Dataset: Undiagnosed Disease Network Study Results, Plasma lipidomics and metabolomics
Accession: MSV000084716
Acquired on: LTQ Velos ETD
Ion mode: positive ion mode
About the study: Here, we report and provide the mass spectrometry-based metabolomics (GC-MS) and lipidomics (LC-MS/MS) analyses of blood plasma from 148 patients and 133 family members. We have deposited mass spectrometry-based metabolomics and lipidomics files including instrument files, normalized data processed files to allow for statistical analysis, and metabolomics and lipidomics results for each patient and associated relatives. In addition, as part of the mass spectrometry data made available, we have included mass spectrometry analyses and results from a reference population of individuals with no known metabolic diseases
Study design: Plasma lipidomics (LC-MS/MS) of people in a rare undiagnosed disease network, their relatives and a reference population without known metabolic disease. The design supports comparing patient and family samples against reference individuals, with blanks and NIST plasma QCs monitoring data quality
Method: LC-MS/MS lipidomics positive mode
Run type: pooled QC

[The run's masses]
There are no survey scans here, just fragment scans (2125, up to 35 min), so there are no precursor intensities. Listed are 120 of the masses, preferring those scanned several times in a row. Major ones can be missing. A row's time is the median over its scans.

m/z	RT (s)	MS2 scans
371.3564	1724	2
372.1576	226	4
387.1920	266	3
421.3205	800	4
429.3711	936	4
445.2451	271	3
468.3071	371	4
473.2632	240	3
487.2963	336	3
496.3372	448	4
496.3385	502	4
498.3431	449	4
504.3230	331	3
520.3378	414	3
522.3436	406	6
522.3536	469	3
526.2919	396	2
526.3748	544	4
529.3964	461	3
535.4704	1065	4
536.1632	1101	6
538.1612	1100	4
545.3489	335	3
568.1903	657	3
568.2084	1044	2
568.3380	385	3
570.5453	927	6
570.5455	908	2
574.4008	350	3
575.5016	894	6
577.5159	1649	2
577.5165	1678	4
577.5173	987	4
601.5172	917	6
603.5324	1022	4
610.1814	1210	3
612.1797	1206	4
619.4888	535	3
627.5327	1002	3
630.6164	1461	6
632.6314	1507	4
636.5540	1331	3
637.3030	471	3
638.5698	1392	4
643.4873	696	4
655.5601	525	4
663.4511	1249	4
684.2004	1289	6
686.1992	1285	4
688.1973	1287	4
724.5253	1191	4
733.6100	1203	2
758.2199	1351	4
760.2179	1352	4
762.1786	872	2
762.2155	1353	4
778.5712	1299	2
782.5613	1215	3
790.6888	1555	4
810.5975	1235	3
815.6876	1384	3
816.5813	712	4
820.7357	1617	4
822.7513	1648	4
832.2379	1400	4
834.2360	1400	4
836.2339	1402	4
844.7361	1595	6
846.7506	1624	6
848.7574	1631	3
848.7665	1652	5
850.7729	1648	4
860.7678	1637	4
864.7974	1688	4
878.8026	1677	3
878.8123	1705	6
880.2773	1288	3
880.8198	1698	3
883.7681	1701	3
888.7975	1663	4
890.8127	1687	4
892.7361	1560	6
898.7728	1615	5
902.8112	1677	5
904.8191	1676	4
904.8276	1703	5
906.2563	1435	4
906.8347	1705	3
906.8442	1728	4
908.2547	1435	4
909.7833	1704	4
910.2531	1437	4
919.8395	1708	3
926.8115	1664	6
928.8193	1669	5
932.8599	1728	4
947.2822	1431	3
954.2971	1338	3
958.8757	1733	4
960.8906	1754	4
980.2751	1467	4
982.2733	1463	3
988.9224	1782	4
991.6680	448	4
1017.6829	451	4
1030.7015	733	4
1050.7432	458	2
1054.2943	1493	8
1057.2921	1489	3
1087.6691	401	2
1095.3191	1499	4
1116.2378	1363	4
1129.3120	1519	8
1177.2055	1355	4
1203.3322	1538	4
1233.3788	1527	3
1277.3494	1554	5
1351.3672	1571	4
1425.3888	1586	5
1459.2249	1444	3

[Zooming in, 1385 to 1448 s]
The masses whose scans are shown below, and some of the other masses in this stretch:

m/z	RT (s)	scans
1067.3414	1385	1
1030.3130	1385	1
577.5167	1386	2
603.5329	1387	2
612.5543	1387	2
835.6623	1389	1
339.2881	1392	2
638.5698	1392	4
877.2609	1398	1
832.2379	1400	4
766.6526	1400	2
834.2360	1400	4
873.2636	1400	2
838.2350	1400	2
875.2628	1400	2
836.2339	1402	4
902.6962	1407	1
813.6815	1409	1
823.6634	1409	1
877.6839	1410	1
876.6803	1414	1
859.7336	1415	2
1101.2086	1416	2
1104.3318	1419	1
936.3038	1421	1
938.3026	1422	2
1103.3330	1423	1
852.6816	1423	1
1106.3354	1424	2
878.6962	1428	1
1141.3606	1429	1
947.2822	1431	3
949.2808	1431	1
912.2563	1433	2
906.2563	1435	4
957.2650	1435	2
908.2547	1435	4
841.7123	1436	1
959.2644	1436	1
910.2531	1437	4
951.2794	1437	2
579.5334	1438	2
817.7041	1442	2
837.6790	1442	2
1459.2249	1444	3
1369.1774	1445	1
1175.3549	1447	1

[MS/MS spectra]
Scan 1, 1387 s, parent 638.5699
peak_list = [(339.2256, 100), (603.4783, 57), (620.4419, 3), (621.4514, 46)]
The ion is C39H76NO5+. This scan alone may not settle the call. Much of the strong signal is not assigned to this ion.

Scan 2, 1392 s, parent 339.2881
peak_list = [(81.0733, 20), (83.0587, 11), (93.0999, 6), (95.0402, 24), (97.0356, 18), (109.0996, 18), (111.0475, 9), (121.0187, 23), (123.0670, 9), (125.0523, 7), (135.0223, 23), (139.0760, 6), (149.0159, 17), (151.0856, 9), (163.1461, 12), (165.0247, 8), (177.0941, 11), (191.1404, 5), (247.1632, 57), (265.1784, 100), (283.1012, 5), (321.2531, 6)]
The ion is C21H39O3+. This scan alone may not settle the call. Much of the strong signal is not assigned to this ion.

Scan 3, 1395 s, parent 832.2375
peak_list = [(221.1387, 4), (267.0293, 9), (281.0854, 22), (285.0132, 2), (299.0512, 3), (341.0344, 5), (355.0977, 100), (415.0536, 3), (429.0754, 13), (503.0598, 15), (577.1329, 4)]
Likely siloxane background ion. This scan alone may not settle the call. Confidence 0.93.

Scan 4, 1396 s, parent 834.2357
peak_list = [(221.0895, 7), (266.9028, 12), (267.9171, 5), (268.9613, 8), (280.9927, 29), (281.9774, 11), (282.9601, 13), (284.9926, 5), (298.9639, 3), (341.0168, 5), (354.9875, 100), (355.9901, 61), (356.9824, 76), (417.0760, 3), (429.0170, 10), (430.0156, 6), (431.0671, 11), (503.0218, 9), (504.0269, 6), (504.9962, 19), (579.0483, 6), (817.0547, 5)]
Likely siloxane background ion. This scan alone may not settle the call. Confidence 0.93.

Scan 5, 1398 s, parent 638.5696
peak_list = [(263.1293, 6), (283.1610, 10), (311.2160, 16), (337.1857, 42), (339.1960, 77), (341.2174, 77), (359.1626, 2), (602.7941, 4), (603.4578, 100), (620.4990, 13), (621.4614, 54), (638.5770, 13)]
The ion is C39H76NO5+. This scan alone may not settle the call.

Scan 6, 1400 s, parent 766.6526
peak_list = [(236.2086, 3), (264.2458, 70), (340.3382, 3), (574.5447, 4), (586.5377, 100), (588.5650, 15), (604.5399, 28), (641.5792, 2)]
Likely the lipid HexCer 40:1;O2 (C46H89NO8, [M+H-H2O]+). This scan alone may not settle the call. Confidence 0.74.
Peak formulas, by exact mass:
586.5377: C35H72NO5+
588.5650: C43H72+•
604.5399: C39H72O4+•

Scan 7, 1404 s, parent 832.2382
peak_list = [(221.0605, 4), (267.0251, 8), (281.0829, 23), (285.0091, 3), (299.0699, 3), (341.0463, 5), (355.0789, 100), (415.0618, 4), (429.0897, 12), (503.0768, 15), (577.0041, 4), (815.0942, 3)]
Likely siloxane background ion. This scan alone may not settle the call. Confidence 0.93.

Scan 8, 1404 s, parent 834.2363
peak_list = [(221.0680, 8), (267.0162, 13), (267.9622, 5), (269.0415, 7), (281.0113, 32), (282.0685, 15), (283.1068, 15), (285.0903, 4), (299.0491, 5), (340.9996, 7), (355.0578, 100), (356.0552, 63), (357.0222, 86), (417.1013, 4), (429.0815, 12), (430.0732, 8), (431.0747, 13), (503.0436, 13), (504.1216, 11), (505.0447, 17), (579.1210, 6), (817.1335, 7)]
Likely siloxane background ion. This scan alone may not settle the call. Confidence 0.93.

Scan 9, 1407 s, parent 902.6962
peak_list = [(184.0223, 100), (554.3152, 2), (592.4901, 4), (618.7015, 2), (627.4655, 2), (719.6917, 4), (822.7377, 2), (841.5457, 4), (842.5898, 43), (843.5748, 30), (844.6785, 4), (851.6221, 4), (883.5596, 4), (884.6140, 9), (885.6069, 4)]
Tentative composition C54H97NO7P+. This scan alone may not settle the call.

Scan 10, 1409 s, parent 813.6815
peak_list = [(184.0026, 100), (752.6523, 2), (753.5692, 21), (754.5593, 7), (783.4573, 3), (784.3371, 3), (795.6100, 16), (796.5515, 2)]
Tentative composition C47H94N2O6P+. This scan alone may not settle the call.

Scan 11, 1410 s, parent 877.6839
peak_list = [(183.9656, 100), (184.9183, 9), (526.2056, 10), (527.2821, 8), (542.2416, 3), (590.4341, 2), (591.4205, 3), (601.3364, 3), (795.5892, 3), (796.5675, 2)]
Tentative composition C52H95NO7P+. The selected precursor is its M+1 isotope peak.

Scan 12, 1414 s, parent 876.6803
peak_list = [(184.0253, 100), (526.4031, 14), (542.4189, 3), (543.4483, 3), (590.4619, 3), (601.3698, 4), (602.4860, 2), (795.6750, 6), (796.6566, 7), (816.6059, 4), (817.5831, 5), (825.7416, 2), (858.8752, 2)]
Tentative composition C52H95NO7P+. This scan alone may not settle the call.

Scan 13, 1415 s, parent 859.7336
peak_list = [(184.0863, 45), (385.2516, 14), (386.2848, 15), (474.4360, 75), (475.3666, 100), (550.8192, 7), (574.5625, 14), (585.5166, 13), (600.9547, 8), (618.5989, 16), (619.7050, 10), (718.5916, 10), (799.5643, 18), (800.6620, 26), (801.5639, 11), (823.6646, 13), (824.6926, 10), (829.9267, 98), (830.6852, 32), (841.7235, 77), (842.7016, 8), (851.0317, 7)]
Mass differences fit H2O to 841.7235, C3H9N to 800.6620. No formula scored well. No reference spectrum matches.

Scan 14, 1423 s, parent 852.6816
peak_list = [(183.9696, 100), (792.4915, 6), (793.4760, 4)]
Tentative composition C50H95NO7P+. This scan alone may not settle the call. Much of the strong signal is not assigned to this ion.

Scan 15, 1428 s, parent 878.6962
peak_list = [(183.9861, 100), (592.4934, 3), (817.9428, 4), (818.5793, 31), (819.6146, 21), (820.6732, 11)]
Tentative composition C52H97NO7P+. This scan alone may not settle the call.

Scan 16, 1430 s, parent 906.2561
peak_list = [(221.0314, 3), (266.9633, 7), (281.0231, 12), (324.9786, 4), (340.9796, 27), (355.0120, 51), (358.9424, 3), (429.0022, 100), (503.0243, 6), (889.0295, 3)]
Likely siloxane background ion. This scan alone may not settle the call. Confidence 0.93.

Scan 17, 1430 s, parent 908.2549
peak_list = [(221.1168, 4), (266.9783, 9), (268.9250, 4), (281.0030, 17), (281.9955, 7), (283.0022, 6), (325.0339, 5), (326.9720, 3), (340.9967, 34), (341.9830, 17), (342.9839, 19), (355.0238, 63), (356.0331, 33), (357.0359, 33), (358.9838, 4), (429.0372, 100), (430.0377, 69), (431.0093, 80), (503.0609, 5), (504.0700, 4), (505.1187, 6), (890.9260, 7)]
Likely siloxane background ion. This scan alone may not settle the call. Confidence 0.93.

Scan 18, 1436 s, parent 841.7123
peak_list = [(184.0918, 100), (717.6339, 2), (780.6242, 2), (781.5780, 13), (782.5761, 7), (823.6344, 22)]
Tentative composition C49H98N2O6P+. This scan alone may not settle the call. Much of the strong signal is not assigned to this ion.

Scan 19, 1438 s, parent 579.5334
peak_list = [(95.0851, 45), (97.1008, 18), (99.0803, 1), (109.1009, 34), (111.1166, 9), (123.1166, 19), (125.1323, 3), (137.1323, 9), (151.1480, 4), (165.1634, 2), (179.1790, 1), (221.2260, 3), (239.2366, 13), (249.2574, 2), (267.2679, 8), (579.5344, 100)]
Tentative composition C37H71O4+.
Peak formulas, by exact mass:
95.0851: C7H11+
97.1008: C7H13+
109.1009: C8H13+
111.1166: C8H15+
123.1166: C9H15+
125.1323: C9H17+
137.1323: C10H17+
151.1480: C11H19+
165.1634: C12H21+
221.2260: C16H29+
239.2366: C16H31O+
249.2574: C18H33+
267.2679: C18H35O+
579.5344: precursor

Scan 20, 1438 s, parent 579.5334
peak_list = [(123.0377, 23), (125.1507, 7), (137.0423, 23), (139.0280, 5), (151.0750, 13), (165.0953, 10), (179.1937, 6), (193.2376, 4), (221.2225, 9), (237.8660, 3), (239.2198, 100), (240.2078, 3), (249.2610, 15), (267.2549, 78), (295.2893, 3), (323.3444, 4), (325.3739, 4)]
The ion is C37H71O4+. This scan alone may not settle the call.

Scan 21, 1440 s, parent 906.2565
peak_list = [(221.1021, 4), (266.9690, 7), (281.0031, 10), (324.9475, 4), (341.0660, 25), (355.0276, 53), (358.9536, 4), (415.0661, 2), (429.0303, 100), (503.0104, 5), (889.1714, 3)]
Likely siloxane background ion. This scan alone may not settle the call. Confidence 0.93.

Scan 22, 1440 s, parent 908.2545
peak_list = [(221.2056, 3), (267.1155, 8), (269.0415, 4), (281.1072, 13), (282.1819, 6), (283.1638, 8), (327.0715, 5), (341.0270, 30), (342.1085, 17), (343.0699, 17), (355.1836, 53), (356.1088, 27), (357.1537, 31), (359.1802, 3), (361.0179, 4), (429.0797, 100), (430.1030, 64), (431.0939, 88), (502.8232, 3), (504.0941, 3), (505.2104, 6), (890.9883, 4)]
Likely siloxane background ion. This scan alone may not settle the call. Confidence 0.93.

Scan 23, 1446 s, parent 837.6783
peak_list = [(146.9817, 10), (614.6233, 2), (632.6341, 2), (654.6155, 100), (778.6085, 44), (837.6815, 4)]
Likely the lipid SM 42:1;O2 (C47H95N2O6P, [M+Na]+). Confidence 0.83.
Peak formulas, by exact mass:
146.9817: C2H5NaO4P+
778.6085: C44H86NNaO6P+
837.6815: precursor

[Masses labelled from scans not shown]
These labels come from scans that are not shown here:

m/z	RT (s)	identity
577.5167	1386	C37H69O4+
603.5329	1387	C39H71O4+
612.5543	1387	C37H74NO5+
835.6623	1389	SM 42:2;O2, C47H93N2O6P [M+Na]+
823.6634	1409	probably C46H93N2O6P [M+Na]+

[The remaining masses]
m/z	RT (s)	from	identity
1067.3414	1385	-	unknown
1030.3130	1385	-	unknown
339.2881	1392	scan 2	probably C21H39O3+ (the spectrum may be mixed)
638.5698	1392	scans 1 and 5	probably C39H76NO5+ (the spectrum may be mixed)
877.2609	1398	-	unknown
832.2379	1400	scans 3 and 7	probably a siloxane background ion
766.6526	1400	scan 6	likely HexCer 40:1;O2, C46H89NO8 [M+H-H2O]+
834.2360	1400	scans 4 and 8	probably a siloxane background ion
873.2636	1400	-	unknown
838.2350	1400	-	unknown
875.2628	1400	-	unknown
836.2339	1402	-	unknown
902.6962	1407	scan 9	tentatively C54H97NO7P+
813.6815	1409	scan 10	tentatively C47H94N2O6P+
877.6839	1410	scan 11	perhaps an isotope peak of C52H95NO7P+
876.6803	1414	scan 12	tentatively C52H95NO7P+
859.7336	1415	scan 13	unknown
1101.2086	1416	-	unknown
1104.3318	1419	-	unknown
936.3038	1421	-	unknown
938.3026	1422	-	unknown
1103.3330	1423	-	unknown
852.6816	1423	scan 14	tentatively C50H95NO7P+ (the spectrum may be mixed)
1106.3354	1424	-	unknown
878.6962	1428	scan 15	tentatively C52H97NO7P+
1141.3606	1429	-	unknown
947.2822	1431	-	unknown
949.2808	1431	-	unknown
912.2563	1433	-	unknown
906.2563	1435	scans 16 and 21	probably a siloxane background ion
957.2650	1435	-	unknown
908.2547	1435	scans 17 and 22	probably a siloxane background ion
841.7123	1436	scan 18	tentatively C49H98N2O6P+ (the spectrum may be mixed)
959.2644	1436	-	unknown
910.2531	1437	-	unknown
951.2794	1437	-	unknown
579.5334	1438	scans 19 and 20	tentatively C37H71O4+
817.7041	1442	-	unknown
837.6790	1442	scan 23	likely SM 42:1;O2, C47H95N2O6P [M+Na]+
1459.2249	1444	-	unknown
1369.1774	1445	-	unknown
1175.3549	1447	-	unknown